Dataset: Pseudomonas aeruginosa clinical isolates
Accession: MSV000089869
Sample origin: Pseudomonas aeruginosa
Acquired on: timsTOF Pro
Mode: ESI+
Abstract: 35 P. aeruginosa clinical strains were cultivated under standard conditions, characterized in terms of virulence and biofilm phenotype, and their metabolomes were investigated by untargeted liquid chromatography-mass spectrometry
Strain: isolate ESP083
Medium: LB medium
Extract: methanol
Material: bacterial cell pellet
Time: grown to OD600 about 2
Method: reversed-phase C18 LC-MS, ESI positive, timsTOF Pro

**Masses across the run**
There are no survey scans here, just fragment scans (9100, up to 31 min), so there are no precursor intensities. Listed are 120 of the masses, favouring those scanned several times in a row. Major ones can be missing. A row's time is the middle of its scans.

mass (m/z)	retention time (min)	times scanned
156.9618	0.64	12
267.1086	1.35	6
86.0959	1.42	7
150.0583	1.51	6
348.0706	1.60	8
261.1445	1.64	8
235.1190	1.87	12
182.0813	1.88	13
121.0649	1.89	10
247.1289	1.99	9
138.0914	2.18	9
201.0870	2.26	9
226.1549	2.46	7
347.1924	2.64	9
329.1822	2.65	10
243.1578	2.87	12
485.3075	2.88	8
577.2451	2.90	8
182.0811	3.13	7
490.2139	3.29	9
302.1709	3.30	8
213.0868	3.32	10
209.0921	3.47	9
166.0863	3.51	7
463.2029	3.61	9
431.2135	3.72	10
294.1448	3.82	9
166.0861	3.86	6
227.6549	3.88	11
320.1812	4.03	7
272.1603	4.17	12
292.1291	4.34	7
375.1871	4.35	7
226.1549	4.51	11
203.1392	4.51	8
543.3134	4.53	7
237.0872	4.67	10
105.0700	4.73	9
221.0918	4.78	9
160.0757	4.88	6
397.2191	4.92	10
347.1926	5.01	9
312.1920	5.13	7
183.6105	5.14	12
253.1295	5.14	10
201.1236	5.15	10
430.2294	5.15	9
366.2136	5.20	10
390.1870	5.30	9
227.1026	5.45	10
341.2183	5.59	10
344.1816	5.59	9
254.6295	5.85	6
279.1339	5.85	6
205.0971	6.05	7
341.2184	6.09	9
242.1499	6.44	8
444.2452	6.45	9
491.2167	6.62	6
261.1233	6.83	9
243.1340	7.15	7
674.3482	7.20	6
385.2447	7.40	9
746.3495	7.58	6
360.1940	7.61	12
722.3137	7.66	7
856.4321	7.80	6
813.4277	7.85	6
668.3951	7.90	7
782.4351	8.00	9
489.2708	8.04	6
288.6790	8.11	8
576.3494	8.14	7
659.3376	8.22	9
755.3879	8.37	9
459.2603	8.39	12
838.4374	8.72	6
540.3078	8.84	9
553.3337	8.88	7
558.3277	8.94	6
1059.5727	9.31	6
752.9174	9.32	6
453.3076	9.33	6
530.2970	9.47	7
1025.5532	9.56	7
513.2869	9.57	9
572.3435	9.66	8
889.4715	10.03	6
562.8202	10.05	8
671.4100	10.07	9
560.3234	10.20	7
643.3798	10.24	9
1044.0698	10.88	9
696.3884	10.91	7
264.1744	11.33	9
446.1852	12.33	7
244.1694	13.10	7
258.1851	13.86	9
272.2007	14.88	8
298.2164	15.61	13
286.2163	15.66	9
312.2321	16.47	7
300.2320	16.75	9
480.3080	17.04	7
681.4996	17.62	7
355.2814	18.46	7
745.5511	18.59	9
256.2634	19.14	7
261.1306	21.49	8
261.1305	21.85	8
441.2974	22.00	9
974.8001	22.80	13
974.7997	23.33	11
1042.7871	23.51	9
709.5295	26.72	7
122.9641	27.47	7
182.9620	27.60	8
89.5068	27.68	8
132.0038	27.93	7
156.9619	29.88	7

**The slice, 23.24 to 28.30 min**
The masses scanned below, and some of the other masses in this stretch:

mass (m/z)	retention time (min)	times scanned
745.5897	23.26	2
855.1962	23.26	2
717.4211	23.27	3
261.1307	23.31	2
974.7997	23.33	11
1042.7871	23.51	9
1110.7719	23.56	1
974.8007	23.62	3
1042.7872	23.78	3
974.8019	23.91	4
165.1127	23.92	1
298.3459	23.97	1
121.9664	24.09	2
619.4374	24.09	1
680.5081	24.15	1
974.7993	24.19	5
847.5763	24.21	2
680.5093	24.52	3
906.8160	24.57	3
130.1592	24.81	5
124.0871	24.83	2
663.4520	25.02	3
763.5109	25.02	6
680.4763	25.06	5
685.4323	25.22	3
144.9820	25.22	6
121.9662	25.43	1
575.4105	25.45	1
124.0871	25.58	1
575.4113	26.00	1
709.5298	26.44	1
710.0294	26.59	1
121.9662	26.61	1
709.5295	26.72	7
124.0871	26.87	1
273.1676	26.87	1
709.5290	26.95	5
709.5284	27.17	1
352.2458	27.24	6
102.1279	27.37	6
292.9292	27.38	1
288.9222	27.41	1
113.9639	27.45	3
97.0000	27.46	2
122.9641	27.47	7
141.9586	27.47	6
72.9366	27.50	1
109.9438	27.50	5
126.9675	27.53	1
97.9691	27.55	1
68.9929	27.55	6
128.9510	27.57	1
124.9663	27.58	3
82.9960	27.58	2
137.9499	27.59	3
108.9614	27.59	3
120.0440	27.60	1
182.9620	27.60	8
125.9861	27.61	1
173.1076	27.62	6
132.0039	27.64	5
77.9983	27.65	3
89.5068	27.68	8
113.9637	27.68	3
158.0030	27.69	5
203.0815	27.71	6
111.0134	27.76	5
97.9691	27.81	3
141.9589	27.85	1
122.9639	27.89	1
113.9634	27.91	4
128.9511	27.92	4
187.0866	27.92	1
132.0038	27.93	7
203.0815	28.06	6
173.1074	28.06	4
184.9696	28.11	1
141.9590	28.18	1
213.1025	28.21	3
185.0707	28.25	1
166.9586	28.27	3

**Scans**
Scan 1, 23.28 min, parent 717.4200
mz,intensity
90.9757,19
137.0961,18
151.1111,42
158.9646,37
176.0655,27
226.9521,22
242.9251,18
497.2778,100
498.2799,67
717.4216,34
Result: Fragments with one fitting formula: 137.0961 C9H13O+. No formula scored well. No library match.

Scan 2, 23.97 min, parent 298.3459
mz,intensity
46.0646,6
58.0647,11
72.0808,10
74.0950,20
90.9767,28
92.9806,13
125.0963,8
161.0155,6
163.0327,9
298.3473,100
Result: The ion is C20H44N+. A better scan would help confirm this.

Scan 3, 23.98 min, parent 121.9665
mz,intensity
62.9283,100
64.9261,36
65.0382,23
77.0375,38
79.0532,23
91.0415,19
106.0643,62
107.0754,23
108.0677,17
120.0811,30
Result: No formula scored well. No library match.

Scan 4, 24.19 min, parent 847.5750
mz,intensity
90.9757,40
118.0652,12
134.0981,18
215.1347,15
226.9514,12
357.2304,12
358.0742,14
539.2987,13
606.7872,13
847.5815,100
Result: Fragments with one fitting formula: 118.0652 C8H8N+. No formula scored well. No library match.

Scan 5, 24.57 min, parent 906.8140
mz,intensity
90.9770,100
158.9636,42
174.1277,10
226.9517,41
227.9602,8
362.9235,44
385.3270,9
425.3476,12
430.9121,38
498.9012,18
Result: Fragments with one fitting formula: 174.1277 C12H16N+. No formula scored well. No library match.

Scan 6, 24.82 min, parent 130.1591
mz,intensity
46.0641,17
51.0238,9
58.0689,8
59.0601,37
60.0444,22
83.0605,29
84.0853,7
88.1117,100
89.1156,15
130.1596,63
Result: The ion is C8H20N+.

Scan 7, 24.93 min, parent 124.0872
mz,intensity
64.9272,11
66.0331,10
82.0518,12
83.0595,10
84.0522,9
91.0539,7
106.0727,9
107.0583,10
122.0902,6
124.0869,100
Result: Best ion formula, uncertain: C6H10N3+.

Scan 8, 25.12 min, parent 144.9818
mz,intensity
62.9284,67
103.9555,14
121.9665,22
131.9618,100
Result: Reads as inorganic or metal-containing ion. (p = 0.80)

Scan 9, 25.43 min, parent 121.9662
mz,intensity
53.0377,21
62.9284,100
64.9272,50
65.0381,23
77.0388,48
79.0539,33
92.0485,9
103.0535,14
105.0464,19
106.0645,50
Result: Reads as inorganic or metal-containing ion. A better scan would help confirm this. (p = 0.78)

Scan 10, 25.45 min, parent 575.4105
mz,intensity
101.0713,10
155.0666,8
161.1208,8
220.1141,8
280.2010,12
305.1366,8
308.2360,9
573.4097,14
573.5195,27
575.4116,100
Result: Fragments with one fitting formula: 101.0713 C4H9N2O+. No formula scored well. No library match.

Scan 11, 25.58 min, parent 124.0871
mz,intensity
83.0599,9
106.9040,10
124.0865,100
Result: The ion is C6H10N3+. A better scan would help confirm this.

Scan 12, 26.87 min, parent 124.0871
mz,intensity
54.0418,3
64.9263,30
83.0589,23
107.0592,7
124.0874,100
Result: Best ion formula, uncertain: C6H10N3+.

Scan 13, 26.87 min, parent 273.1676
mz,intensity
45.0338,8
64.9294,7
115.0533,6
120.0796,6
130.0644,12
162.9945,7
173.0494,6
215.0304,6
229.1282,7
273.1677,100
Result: Fragments with one fitting formula: 45.0338 C2H5O+. No formula scored well. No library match.

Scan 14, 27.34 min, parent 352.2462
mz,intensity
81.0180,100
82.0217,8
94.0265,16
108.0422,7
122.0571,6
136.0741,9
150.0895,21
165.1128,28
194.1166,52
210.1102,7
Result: C18H35NNaO4+; most likely C18H35NO4 as [M+Na]+. No structure assigned. (p = 0.76).
Fragment ions:
210.1102 = C9H17NNaO3+
165.1128 = C7H17O4+
150.0895 = C7H13NNaO+
136.0741 = C6H11NNaO+
122.0571 = C5H9NNaO+
108.0422 = C4H7NNaO+
94.0265 = C3H5NNaO+
Possible structures for C18H35NO4 [M+Na]+ (probability):
CCCCCCCCC1OOC(CCCCCCCC(N)=O)O1 (in silico) (19%)
not listed (81%)

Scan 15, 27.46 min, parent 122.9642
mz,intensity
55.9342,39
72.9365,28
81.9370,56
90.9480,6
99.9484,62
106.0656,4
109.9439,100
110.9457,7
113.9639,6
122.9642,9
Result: Reads as inorganic or metal-containing ion. (p = 0.80)

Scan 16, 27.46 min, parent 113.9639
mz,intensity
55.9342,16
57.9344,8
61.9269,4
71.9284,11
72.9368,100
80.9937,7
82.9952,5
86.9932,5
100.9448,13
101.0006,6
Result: Reads as inorganic or metal-containing ion. (p = 0.80)

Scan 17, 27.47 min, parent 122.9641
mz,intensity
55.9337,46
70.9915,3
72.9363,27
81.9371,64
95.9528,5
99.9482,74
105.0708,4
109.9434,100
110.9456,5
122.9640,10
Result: Reads as inorganic or metal-containing ion. (p = 0.80)

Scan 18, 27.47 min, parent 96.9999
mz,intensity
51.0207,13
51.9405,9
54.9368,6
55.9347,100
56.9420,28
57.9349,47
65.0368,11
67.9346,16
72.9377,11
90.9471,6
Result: Reads as inorganic or metal-containing ion. (p = 0.80)

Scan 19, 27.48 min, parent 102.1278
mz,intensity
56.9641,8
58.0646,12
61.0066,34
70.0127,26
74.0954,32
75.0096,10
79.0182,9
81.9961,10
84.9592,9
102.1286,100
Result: The ion is C6H16N+. A better scan would help confirm this.

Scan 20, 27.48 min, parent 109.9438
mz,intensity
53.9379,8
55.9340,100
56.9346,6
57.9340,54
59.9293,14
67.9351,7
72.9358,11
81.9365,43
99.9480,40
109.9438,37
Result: Reads as inorganic or metal-containing ion. (p = 0.80)

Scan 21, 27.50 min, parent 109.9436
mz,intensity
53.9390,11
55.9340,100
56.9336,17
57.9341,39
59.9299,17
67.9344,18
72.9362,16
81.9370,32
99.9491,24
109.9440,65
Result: Reads as inorganic or metal-containing ion. (p = 0.80)

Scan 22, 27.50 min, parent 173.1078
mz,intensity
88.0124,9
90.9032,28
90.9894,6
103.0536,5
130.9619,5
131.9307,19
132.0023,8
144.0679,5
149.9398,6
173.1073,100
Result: Best ion formula, uncertain: C11H13N2+. A better scan would help confirm this.

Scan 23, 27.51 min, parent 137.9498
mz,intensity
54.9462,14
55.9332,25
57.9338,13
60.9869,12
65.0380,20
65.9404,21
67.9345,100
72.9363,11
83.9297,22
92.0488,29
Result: Reads as inorganic or metal-containing ion. (p = 0.65)

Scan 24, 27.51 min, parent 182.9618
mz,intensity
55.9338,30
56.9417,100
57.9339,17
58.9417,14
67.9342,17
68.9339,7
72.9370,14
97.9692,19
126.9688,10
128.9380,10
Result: Reads as inorganic or metal-containing ion. (p = 0.80)

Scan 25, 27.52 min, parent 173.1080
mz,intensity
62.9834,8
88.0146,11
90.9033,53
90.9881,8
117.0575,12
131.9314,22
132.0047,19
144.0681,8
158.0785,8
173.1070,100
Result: Best ion formula, uncertain: C11H13N2+. A better scan would help confirm this.

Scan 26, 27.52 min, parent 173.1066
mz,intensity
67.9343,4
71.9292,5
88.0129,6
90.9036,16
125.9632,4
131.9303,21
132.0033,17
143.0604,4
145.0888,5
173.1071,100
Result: Best ion formula, uncertain: C11H13N2+. A better scan would help confirm this.

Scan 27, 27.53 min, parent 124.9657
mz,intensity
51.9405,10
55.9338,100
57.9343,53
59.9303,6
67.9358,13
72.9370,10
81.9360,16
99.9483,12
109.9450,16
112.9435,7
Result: Reads as inorganic or metal-containing ion. (p = 0.80)

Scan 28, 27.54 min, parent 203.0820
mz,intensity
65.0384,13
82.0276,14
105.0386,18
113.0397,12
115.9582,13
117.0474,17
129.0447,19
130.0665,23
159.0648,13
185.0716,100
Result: [M+H]+ of C11H10N2O2; a weak lead is Vasicinone, O=c1c2ccccc2nc2n1CCC2O or something close to it. (p = 0.60). Class: Diazanaphthalenes.
Fragment ions:
185.0716 = C11H9N2O+ (H2O lost)
129.0447 = C8H5N2+ (C3H6O2 lost)
65.0384 = C5H5+
Possible structures for C11H10N2O2 [M+H]+ (probability):
Vasicinone, O=c1c2ccccc2nc2n1CCC2O (47%)
not listed (53%)

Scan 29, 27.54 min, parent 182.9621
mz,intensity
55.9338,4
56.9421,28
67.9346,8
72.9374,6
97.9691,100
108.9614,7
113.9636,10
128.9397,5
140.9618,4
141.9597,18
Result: Reads as inorganic or metal-containing ion. (p = 0.80)

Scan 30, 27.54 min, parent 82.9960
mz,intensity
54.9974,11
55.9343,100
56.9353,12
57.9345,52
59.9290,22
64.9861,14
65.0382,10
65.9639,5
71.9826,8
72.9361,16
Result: Reads as inorganic or metal-containing ion. (p = 0.80)

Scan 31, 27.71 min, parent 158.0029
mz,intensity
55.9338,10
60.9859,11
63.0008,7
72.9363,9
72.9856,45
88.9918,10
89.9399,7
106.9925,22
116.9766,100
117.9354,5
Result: Reads as inorganic or metal-containing ion. (p = 0.80)

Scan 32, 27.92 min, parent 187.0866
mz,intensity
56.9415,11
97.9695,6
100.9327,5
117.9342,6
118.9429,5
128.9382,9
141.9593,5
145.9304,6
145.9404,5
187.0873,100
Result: Best ion formula, uncertain: C11H11N2O+. The call may need more than this one scan.

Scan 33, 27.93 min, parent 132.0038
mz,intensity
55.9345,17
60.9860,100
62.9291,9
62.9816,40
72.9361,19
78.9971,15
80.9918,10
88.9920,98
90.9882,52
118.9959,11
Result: No formula scored well. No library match.

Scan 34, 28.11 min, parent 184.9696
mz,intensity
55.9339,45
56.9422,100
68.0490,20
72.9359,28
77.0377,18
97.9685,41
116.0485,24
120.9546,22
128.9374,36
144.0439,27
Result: Mass differences fit CH2O2 + H2O to 120.9546. No formula scored well. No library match.

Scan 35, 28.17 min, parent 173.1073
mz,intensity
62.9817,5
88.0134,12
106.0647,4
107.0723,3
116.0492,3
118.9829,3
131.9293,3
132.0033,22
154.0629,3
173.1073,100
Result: Best ion formula, uncertain: C11H13N2+. A better scan would help confirm this.

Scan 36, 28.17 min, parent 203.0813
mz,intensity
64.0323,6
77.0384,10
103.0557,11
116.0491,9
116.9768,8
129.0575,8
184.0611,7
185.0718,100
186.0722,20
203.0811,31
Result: Likely Vasicinone, O=c1c2ccccc2nc2n1CCC2O (C11H10N2O2, [M+H]+). (p = 0.81). Class: Diazanaphthalenes. A better scan would help confirm this.
Fragment ions:
203.0811 = precursor
185.0718 = C11H9N2O+ (H2O lost)
116.0491 = C8H6N+ (C3H5NO2 lost)
77.0384 = C6H5+ phenyl
Possible structures for C11H10N2O2 [M+H]+ (probability):
Vasicinone, O=c1c2ccccc2nc2n1CCC2O (81%)
not listed (19%)

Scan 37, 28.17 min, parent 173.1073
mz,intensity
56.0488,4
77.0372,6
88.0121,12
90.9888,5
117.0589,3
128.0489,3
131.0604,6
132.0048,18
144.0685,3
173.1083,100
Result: Best ion formula, uncertain: C11H13N2+.

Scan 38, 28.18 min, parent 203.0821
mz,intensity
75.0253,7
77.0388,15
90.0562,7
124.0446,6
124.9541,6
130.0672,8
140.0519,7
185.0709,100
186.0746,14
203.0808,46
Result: Likely Vasicinone, O=c1c2ccccc2nc2n1CCC2O (C11H10N2O2, [M+H]+). (p = 0.81). Class: Diazanaphthalenes. A better scan would help confirm this.
Fragment ions:
203.0808 = precursor
185.0709 = C11H9N2O+ (H2O lost)
77.0388 = C6H5+ phenyl
Possible structures for C11H10N2O2 [M+H]+ (probability):
Vasicinone, O=c1c2ccccc2nc2n1CCC2O (81%)
not listed (19%)

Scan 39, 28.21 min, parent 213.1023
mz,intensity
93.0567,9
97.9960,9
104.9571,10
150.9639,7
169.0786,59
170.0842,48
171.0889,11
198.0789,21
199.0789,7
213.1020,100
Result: The ion is C13H13N2O+. A better scan would help confirm this.

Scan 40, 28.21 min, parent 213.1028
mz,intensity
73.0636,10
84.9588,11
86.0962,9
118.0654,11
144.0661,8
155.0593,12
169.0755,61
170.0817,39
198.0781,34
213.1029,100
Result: The ion is C13H13N2O+. A better scan would help confirm this.

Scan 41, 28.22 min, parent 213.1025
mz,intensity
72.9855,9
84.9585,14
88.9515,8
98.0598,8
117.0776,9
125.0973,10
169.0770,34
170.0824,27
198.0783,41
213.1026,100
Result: C13H13N2O+; most likely C13H12N2O as [M+H]+. No structure assigned.

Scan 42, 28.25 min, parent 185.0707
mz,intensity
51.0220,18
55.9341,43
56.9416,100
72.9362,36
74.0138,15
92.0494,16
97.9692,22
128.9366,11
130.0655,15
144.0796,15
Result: Best ion formula, uncertain: C11H9N2O+. This ion alone may not settle the call. Some main peaks are unassigned, so the spectrum may be mixed.

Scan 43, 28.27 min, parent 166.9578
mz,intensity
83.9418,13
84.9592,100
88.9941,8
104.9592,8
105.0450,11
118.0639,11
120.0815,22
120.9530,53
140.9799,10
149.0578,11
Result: Reads as inorganic or metal-containing ion. (p = 0.80)

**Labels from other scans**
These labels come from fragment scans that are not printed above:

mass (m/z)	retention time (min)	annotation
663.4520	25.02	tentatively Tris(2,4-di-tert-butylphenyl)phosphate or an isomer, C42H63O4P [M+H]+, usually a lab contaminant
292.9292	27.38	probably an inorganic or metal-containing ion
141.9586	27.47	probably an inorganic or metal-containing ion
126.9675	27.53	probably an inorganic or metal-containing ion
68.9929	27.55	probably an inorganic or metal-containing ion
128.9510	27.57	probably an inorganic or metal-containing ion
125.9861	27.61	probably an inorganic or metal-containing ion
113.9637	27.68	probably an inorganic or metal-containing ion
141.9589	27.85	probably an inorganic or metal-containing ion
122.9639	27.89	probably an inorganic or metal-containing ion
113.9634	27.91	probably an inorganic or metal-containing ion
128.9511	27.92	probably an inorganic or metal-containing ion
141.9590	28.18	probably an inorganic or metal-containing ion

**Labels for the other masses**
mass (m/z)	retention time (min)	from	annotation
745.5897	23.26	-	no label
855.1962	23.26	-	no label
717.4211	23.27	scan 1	no label
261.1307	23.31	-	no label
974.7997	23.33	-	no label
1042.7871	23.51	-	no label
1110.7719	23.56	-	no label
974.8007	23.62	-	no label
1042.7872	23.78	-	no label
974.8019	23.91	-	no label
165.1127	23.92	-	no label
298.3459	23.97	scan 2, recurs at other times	probably C20H44N+ (perhaps background, or a peak's tail)
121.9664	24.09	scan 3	no label
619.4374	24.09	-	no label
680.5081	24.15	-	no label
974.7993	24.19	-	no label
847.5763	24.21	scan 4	no label
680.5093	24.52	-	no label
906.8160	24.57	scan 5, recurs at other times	no label (perhaps background, or a peak's tail)
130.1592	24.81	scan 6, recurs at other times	probably C8H20N+ (perhaps background, or a peak's tail)
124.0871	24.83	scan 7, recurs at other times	tentatively C6H10N3+ (perhaps background, or a peak's tail)
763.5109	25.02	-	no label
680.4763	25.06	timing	probably [M+NH4]+ of the molecule that gives 663.4520 (tentatively Tris(2,4-di-tert-butylphenyl)phosphate or an isomer), usually a lab contaminant
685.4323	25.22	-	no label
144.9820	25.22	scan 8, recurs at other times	probably an inorganic or metal-containing ion (perhaps background, or a peak's tail)
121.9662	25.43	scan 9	probably an inorganic or metal-containing ion
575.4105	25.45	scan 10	no label
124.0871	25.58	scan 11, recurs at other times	probably C6H10N3+ (perhaps background, or a peak's tail)
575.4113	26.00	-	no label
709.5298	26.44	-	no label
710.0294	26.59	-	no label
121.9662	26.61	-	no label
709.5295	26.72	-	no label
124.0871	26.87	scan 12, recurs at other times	tentatively C6H10N3+ (perhaps background, or a peak's tail)
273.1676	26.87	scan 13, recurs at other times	no label (perhaps background, or a peak's tail)
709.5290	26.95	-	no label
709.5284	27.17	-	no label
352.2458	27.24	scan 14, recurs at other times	probably C18H35NO4 [M+Na]+ (perhaps background, or a peak's tail)
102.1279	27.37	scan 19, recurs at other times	probably C6H16N+ (perhaps background, or a peak's tail)
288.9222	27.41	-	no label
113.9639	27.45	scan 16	probably an inorganic or metal-containing ion
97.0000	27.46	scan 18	probably an inorganic or metal-containing ion
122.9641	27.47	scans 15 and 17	probably an inorganic or metal-containing ion
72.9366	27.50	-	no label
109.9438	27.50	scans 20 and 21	probably an inorganic or metal-containing ion
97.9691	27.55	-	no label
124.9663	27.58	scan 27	probably an inorganic or metal-containing ion
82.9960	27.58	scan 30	probably an inorganic or metal-containing ion
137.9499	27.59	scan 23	probably an inorganic or metal-containing ion
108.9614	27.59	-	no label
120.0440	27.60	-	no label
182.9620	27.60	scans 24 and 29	probably an inorganic or metal-containing ion
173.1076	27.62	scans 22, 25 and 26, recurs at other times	tentatively C11H13N2+ (perhaps background, or a peak's tail)
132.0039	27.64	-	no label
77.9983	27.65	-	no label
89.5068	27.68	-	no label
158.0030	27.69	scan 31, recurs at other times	probably an inorganic or metal-containing ion (perhaps background, or a peak's tail)
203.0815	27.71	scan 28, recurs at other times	tentatively Vasicinone or an isomer, C11H10N2O2 [M+H]+ (perhaps background, or a peak's tail)
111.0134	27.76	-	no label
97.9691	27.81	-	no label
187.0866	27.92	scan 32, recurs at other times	tentatively C11H11N2O+ (perhaps background, or a peak's tail)
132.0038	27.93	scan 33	no label
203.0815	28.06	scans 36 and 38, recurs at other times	likely Vasicinone, C11H10N2O2 [M+H]+ (perhaps background, or a peak's tail)
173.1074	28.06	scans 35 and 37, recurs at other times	tentatively C11H13N2+ (perhaps background, or a peak's tail)
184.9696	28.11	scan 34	no label
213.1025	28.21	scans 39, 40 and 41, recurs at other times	probably C13H12N2O [M+H]+ (perhaps background, or a peak's tail)
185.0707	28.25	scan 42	tentatively C11H9N2O+ (the spectrum may be mixed)
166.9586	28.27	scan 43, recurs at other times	probably an inorganic or metal-containing ion (perhaps background, or a peak's tail)

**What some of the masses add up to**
- At 25.02 min, 2 masses probably come from one molecule, tentatively Tris(2,4-di-tert-butylphenyl)phosphate or an isomer (C42H63O4P), usually a lab contaminant: 663.4520 [M+H]+ and 680.4763 [M+NH4]+.